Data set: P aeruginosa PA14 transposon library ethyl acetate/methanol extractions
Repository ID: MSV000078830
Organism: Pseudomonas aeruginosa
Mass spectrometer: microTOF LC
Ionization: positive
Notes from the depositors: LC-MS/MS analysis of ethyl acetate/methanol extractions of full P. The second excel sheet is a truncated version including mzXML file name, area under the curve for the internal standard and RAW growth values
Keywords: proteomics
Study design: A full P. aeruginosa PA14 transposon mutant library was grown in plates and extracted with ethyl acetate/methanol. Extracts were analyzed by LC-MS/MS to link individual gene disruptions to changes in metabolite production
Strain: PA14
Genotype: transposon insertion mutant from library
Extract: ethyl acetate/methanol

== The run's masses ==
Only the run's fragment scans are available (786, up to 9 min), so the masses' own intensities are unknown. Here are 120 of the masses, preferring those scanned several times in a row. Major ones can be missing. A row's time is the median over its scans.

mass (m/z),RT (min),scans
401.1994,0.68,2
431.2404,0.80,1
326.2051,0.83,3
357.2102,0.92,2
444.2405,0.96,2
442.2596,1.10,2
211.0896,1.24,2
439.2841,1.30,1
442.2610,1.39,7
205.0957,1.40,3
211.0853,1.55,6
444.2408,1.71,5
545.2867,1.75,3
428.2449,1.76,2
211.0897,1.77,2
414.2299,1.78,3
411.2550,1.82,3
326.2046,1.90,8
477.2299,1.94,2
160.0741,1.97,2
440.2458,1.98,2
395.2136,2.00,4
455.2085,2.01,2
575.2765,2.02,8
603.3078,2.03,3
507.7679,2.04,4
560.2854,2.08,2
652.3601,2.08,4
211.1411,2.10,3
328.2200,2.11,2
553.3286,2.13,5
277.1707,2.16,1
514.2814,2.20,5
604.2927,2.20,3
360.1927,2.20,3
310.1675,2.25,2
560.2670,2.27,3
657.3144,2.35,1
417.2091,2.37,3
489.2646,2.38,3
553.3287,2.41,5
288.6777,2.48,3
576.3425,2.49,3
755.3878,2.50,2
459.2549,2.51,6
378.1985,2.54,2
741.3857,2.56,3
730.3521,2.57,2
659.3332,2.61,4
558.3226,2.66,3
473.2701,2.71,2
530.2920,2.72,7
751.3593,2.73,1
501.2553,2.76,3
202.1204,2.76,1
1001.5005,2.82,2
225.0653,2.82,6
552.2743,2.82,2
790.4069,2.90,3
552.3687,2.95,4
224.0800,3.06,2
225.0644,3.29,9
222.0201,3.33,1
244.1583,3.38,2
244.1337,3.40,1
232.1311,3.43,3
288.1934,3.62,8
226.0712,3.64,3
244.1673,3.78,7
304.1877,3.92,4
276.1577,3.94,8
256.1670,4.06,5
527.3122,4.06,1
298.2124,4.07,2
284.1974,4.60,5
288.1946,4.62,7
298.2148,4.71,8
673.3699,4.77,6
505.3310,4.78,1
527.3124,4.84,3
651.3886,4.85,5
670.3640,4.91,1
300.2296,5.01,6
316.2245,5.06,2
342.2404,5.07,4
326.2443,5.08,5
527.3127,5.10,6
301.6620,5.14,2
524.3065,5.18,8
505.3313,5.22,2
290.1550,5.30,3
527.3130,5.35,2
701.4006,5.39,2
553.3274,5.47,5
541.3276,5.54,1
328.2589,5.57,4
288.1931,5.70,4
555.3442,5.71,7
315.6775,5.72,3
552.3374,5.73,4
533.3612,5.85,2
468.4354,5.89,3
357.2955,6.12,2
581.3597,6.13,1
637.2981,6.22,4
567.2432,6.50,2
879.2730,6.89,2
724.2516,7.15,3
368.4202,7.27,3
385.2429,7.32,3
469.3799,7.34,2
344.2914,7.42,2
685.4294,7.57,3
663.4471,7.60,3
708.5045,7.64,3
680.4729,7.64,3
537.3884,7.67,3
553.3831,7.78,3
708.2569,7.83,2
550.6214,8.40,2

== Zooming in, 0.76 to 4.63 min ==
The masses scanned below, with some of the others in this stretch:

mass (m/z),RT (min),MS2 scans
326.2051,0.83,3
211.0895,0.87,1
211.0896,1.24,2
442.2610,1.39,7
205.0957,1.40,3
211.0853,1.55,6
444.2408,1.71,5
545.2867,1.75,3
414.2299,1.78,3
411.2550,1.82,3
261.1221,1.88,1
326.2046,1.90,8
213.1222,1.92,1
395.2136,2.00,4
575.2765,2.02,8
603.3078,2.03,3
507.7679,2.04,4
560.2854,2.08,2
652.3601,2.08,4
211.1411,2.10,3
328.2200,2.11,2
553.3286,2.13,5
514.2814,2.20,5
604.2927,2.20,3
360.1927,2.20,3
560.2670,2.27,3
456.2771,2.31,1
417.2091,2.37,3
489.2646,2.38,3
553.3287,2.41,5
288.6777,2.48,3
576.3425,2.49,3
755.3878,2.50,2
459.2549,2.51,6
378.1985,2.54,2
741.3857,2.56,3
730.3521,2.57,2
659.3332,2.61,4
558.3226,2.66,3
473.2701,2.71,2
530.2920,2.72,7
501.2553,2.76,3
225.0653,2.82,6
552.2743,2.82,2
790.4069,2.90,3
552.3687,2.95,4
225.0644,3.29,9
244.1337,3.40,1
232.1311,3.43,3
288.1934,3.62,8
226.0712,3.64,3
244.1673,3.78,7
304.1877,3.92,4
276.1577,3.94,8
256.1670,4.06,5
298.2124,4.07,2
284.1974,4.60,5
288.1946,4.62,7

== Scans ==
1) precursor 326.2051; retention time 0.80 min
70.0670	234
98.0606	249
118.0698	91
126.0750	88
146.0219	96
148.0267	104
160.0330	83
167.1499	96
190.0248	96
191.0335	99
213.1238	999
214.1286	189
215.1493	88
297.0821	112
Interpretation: Likely formula C16H27N3O4 ([M+H]+, ion C16H28N3O4+). This scan alone may not settle the call.
Structure candidates for C16H27N3O4 [M+H]+, most likely first: Ile-Pro-Pro, CCC(C)C(N)C(=O)N1CCCC1C(=O)N1CCCC1C(=O)O, p=22% | Leu-Pro-Pro, CC(C)CC(N)C(=O)N1CCCC1C(=O)N1CCCC1C(=O)O, p=21% | not listed, p=57%
Peak assignments: m/z 70.0670 C4H8N+ | m/z 98.0606 C5H8NO+ | m/z 213.1238 C10H17N2O3+

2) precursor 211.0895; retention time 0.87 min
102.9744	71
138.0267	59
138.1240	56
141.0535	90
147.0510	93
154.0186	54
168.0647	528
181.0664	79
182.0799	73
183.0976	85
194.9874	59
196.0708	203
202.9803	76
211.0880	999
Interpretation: Ion formula probably C13H11N2O+. This scan alone may not settle the call.

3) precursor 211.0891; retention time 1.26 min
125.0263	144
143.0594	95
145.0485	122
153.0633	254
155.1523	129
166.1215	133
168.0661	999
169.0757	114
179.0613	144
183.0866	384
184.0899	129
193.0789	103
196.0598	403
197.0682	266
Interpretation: [M+H]+ of C13H10N2O, probably Pyocyanin, C[n+]1c2ccccc2nc2c([O-])cccc21. Some main peaks are unassigned, so the spectrum may be mixed.

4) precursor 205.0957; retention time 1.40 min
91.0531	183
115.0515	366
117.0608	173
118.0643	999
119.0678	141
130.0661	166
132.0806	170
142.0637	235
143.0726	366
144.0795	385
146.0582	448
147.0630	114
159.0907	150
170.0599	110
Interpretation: [M+H]+ of C11H12N2O2, probably Tryptophan, NC(Cc1c[nH]c2ccccc12)C(=O)O. Class: Indoles and derivatives.
Structure candidates for C11H12N2O2 [M+H]+, most likely first: Tryptophan, NC(Cc1c[nH]c2ccccc12)C(=O)O, p=71% | not listed, p=29%
Peak assignments: m/z 91.0531 C7H7+ | m/z 115.0515 C4H7N2O2+ | m/z 118.0643 C8H8N+ | m/z 130.0661 C9H8N+ indolylmethyl (quinolinium) | m/z 132.0806 C9H10N+ | m/z 142.0637 C10H8N+ | m/z 144.0795 C10H10N+ | m/z 146.0582 C9H8NO+ | m/z 159.0907 C10H11N2+ tryptophan immonium | m/z 170.0599 C11H8NO+

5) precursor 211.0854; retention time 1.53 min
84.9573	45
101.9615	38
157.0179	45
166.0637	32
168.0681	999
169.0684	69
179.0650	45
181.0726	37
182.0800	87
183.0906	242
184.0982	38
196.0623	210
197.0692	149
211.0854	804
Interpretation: [M+H]+ of C13H10N2O, probably Pyocyanin, C[n+]1c2ccccc2nc2c([O-])cccc21. Class: Diazanaphthalenes.
Structure candidates for C13H10N2O [M+H]+, most likely first: Pyocyanin, C[n+]1c2ccccc2nc2c([O-])cccc21, p=87% | not listed, p=13%
Peak assignments: m/z 183.0906 C12H11N2+ | m/z 197.0692 C12H9N2O+ | m/z 211.0854 precursor

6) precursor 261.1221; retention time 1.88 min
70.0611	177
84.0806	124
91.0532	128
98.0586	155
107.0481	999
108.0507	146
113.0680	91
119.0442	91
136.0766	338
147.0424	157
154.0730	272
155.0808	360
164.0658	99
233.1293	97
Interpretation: Likely cyclo(tyrosyl-prolyl), O=C1NC(Cc2ccc(O)cc2)C(=O)N2CCCC12 or a close isomer (C14H16N2O3, [M+H]+). Class: Carboxylic acids and derivatives.
Peak assignments: m/z 84.0806 C5H10N+ | m/z 91.0532 C7H7+ | m/z 98.0586 C5H8NO+ | m/z 107.0481 C7H7O+ | m/z 119.0442 C3H7N2O3+ | m/z 136.0766 C8H10NO+ | m/z 147.0424 C9H7O2+ | m/z 155.0808 C7H11N2O2+ | m/z 233.1293 C13H17N2O2+

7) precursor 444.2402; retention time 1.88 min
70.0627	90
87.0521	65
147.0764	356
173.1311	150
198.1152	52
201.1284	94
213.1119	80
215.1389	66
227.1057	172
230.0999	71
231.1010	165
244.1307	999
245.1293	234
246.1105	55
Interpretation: Ion formula probably C25H34NO6+. The call may need more than this one scan.
Peak assignments: m/z 173.1311 C13H17+ | m/z 201.1284 C14H17O+ | m/z 213.1119 C11H17O4+ | m/z 227.1057 C15H15O2+ | m/z 230.0999 C10H16NO5+ | m/z 231.1010 C14H15O3+ | m/z 246.1105 C14H16NO3+

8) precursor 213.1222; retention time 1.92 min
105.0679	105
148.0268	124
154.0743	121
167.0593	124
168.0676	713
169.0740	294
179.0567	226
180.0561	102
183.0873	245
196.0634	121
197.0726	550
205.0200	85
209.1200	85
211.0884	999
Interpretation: Ion formula probably C10H17N2O3+. May be an in-source fragment. Some main peaks are unassigned, so the spectrum may be mixed.

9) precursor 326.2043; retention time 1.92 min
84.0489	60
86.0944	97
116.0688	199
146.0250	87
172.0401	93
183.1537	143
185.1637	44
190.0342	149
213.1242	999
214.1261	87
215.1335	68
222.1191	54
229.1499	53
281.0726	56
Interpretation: Ion formula probably C16H28N3O4+.
Structure candidates for C16H27N3O4 [M+H]+, most likely first: Ile-Pro-Pro, CCC(C)C(N)C(=O)N1CCCC1C(=O)N1CCCC1C(=O)O, p=38% | Leu-Pro-Pro, CC(C)CC(N)C(=O)N1CCCC1C(=O)N1CCCC1C(=O)O, p=12% | not listed, p=50%
Peak assignments: m/z 116.0688 C5H10NO2+ | m/z 172.0401 C10H6NO2+ | m/z 185.1637 C10H21N2O+ | m/z 213.1242 C10H17N2O3+

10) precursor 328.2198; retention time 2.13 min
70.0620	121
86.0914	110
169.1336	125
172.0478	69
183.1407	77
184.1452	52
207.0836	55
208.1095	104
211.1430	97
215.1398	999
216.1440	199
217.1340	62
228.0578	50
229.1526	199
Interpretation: Ion formula probably C16H30N3O4+.
Structure candidates for C16H29N3O4 [M+H]+, most likely first: Ile-Pro-Val, CCC(C)C(N)C(=O)N1CCCC1C(=O)NC(C(=O)O)C(C)C, p=31% | CCC(C)C(NC(=O)C1CCCN1C(=O)C(N)C(C)C)C(=O)O, p=7% | Diprotin B, CC(C)CC(NC(=O)C1CCCN1C(=O)C(N)C(C)C)C(=O)O, p=4% | not listed, p=58%
Peak assignments: m/z 169.1336 C9H17N2O+ | m/z 184.1452 C9H18N3O+ | m/z 211.1430 C11H19N2O2+ | m/z 215.1398 C10H19N2O3+ | m/z 217.1340 C13H17N2O+ | m/z 229.1526 C11H21N2O3+

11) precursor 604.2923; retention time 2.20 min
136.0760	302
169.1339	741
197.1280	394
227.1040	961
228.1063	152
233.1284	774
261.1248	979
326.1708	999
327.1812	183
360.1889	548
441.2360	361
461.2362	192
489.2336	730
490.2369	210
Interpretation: Likely beta-casochemotide-1, CC(C)C(NC(=O)C1CCCN1C(=O)C(N)Cc1ccc(O)cc1)C(=O)NC(CCC(=O)O)C(=O)N1CCCC1C(=O)O or a close isomer (C29H41N5O9, [M+H]+). Class: Polypeptides.
Peak assignments: m/z 136.0760 C8H10NO+ | m/z 169.1339 C9H17N2O+ | m/z 197.1280 C10H17N2O2+ | m/z 233.1284 C13H17N2O2+ | m/z 461.2362 C23H33N4O6+ | m/z 489.2336 C24H33N4O7+

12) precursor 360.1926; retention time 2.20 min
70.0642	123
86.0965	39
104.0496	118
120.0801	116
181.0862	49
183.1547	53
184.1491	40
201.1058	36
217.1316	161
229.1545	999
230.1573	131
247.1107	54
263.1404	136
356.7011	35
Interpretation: Likely formula C16H29N3O4S ([M+H]+, ion C16H30N3O4S+).
Structure candidates for C16H29N3O4S [M+H]+, most likely first: Met-Pro-Ile, CCC(C)C(NC(=O)C1CCCN1C(=O)C(N)CCSC)C(=O)O, p=26% | Met-Pro-Leu, CSCCC(N)C(=O)N1CCCC1C(=O)NC(CC(C)C)C(=O)O, p=21% | not listed, p=53%
Peak assignments: m/z 70.0642 C4H8N+ | m/z 104.0496 C7H6N+ | m/z 120.0801 C8H10N+ | m/z 181.0862 C10H13O3+ | m/z 217.1316 C13H17N2O+ | m/z 229.1545 C11H21N2O3+ | m/z 247.1107 C10H19N2O3S+

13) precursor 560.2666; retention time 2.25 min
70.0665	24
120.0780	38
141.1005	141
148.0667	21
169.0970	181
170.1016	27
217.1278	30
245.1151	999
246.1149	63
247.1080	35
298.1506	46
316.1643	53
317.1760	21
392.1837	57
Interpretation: Likely CC(N)C(=O)N1CCCC1C(=O)NC(Cc1ccccc1)C(=O)N1CCCC1C(=O)NC(CCC(=O)O)C(=O)O or a close isomer (C27H37N5O8, [M+H]+). Class: Polypeptides.
Peak assignments: m/z 169.0970 C8H13N2O2+

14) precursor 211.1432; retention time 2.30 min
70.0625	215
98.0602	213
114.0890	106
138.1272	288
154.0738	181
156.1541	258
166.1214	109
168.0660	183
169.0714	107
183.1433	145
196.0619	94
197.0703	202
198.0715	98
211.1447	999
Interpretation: Tentatively Cyclo(proline-leucine), CC(C)CC1NC(=O)C2CCCN2C1=O or a related isomer (C11H18N2O2, [M+H]+).

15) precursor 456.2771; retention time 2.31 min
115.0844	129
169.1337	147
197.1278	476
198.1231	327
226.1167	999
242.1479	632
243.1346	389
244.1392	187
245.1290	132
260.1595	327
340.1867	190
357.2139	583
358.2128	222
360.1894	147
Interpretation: Likely formula C21H37N5O6 ([M+H]+, ion C21H38N5O6+).
Structure candidates for C21H37N5O6 [M+H]+, most likely first: CC(C)CC(NC(=O)C(CCC(N)=O)NC(=O)C1CCCN1C(=O)C(N)C(C)C)C(=O)O (in silico), p=7% | CCC(C)C(NC(=O)C(CCC(N)=O)NC(=O)C1CCCN1C(=O)C(N)C(C)C)C(=O)O (in silico), p=4% | not listed, p=89%
Peak assignments: m/z 169.1337 C9H17N2O+ | m/z 197.1278 C10H17N2O2+ | m/z 198.1231 C9H16N3O2+ | m/z 243.1346 C11H19N2O4+ | m/z 245.1290 C14H17N2O2+ | m/z 260.1595 C11H22N3O4+ | m/z 340.1867 C16H26N3O5+ | m/z 357.2139 C16H29N4O5+ | m/z 358.2128 C20H28N3O3+

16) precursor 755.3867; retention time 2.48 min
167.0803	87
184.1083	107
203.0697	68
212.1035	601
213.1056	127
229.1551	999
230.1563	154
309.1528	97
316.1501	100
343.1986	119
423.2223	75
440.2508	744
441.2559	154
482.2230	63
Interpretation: Likely formula C33H54N8O12 ([M+H]+, ion C33H55N8O12+).
Peak assignments: m/z 184.1083 C8H14N3O2+ | m/z 212.1035 C9H14N3O3+ | m/z 229.1551 C11H21N2O3+

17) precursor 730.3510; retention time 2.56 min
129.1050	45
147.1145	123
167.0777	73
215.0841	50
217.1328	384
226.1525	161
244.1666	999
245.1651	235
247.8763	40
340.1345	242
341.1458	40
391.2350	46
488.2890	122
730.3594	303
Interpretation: Likely formula C35H51N7O8S ([M+H]+, ion C35H52N7O8S+). Class: Carboxylic acids and derivatives.
Peak assignments: m/z 147.1145 C6H15N2O2+ | m/z 217.1328 C13H17N2O+ | m/z 244.1666 C11H22N3O3+ | m/z 245.1651 C15H21N2O+ | m/z 730.3594 precursor

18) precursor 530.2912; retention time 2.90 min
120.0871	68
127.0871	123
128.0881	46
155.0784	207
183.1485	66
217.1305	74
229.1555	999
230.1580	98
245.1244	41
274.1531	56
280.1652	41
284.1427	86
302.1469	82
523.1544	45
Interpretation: Ion formula probably C22H40N7O8+. The call may need more than this one scan.
Peak assignments: m/z 127.0871 C6H11N2O+ | m/z 183.1485 C10H19N2O+ | m/z 217.1305 C8H17N4O3+ | m/z 229.1555 C11H21N2O3+ | m/z 245.1244 C9H17N4O4+ | m/z 280.1652 C14H22N3O3+ | m/z 302.1469 C11H20N5O5+

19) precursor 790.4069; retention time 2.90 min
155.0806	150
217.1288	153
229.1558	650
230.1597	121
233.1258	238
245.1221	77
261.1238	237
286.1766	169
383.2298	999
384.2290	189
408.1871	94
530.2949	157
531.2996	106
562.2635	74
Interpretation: Likely CCC(C)C(NC(=O)C1CCCN1C(=O)CNC(=O)C1CCCN1C(=O)C(Cc1ccccc1)NC(=O)C1CCCN1C(=O)C(N)Cc1ccc(O)cc1)C(=O)O or a close isomer (C41H55N7O9, [M+H]+).
Peak assignments: m/z 155.0806 C7H11N2O2+ | m/z 217.1288 C8H17N4O3+ | m/z 229.1558 C11H21N2O3+ | m/z 261.1238 C14H17N2O3+

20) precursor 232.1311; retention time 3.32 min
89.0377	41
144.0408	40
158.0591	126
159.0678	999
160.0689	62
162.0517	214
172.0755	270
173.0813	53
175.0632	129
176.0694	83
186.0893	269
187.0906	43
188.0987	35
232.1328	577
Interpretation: [M+H]+ of C14H17NO2; best candidate, uncertain: 1-hydroxy-2-pentylquinolin-4-one, CCCCCc1cc(=O)c2ccccc2n1O. Class: Quinolines and derivatives.
Structure candidates for C14H17NO2 [M+H]+, most likely first: 1-hydroxy-2-pentylquinolin-4-one, CCCCCc1cc(=O)c2ccccc2n1O, p=57% | not listed, p=43%
Peak assignments: m/z 89.0377 C7H5+ | m/z 158.0591 C10H8NO+ | m/z 172.0755 C11H10NO+ | m/z 176.0694 C10H10NO2+ | m/z 186.0893 C12H12NO+ | m/z 232.1328 precursor

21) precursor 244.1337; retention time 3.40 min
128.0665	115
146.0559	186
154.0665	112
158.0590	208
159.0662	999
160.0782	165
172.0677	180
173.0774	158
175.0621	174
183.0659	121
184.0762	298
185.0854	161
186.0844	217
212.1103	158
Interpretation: Likely formula C15H17NO2 ([M+H]+, ion C15H18NO2+).
Peak assignments: m/z 154.0665 C11H8N+ | m/z 158.0590 C10H8NO+ | m/z 184.0762 C12H10NO+

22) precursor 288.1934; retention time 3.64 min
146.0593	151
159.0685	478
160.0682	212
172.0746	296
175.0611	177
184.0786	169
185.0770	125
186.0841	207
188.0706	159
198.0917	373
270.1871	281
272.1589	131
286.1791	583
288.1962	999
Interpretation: Composition C18H26NO2+; not identified further.

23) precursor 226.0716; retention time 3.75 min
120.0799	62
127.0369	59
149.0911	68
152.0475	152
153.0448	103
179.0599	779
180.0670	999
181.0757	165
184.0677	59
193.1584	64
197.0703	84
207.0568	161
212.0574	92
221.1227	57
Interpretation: Ion formula probably C10H12NO5+.

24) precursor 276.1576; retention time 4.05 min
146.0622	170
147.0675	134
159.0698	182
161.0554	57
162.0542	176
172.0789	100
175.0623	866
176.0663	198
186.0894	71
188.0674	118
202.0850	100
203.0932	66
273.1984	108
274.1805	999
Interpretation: Composition C16H22NO3+; not identified further.

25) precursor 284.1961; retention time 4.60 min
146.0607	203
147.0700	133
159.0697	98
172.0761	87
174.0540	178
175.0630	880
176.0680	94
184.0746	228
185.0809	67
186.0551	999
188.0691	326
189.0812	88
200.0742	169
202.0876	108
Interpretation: Reads as calcium adduct ion (CaC13H30N3O+).

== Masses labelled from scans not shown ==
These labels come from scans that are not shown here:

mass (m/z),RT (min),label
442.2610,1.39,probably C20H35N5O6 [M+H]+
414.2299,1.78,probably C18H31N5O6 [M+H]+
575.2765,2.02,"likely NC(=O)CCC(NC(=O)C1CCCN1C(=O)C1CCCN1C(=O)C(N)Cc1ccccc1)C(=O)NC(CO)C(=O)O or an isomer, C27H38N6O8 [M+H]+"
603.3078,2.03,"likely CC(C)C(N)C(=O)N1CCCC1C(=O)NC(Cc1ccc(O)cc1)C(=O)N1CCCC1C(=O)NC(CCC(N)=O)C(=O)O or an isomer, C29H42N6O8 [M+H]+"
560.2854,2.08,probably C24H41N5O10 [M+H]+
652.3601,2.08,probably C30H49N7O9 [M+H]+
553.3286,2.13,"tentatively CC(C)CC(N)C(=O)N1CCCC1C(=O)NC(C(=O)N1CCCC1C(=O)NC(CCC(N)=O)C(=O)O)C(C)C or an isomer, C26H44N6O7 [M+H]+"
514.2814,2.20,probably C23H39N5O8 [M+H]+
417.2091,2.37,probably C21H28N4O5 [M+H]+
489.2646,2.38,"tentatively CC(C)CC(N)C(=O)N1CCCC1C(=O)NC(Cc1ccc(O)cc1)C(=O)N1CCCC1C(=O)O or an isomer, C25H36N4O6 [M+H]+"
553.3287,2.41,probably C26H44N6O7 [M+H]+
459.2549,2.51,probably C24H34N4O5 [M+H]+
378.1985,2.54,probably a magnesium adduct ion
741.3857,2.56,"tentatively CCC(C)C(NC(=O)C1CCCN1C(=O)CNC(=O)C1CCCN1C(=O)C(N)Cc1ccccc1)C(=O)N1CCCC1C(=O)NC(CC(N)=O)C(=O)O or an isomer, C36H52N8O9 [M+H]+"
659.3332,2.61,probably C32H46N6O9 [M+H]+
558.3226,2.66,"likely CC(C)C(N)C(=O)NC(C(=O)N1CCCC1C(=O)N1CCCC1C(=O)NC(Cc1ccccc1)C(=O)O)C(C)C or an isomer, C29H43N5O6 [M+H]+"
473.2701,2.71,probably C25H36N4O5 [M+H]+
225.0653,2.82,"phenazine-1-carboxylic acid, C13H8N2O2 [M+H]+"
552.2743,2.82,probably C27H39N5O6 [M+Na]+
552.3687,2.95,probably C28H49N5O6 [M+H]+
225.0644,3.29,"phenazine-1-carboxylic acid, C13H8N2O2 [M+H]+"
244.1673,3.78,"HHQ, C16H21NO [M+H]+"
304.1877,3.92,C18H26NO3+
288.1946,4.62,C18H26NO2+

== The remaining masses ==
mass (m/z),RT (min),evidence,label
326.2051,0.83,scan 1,probably C16H27N3O4 [M+H]+
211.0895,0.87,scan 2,tentatively C13H11N2O+
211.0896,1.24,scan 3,"likely Pyocyanin, C13H10N2O [M+H]+ (the spectrum may be mixed)"
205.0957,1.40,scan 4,"likely Tryptophan, C11H12N2O2 [M+H]+"
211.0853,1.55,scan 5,"likely Pyocyanin, C13H10N2O [M+H]+"
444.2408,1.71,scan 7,tentatively C25H34NO6+
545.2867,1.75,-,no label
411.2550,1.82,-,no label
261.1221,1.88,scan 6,"likely cyclo(tyrosyl-prolyl) or an isomer, C14H16N2O3 [M+H]+"
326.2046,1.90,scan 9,tentatively C16H28N3O4+
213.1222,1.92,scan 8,tentatively C10H17N2O3+ (the spectrum may be mixed)
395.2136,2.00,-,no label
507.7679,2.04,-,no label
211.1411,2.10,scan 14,"tentatively Cyclo(proline-leucine) or an isomer, C11H18N2O2 [M+H]+"
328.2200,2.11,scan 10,tentatively C16H30N3O4+
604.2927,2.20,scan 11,"likely beta-casochemotide-1 or an isomer, C29H41N5O9 [M+H]+"
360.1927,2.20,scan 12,probably C16H29N3O4S [M+H]+
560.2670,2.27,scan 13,"likely CC(N)C(=O)N1CCCC1C(=O)NC(Cc1ccccc1)C(=O)N1CCCC1C(=O)NC(CCC(=O)O)C(=O)O or an isomer, C27H37N5O8 [M+H]+"
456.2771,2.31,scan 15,probably C21H37N5O6 [M+H]+
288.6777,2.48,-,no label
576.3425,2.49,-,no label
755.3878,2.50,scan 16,probably C33H54N8O12 [M+H]+
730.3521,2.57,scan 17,probably C35H51N7O8S [M+H]+
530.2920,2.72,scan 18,tentatively C22H40N7O8+
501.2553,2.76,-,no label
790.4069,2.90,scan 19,"likely CCC(C)C(NC(=O)C1CCCN1C(=O)CNC(=O)C1CCCN1C(=O)C(Cc1ccccc1)NC(=O)C1CCCN1C(=O)C(N)Cc1ccc(O)cc1)C(=O)O or an isomer, C41H55N7O9 [M+H]+"
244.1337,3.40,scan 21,probably C15H17NO2 [M+H]+
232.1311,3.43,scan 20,"tentatively 1-hydroxy-2-pentylquinolin-4-one, C14H17NO2 [M+H]+"
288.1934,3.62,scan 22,probably C18H26NO2+
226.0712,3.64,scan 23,tentatively C10H12NO5+
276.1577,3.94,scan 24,probably C16H22NO3+
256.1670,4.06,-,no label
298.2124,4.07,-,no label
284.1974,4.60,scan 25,probably a calcium adduct ion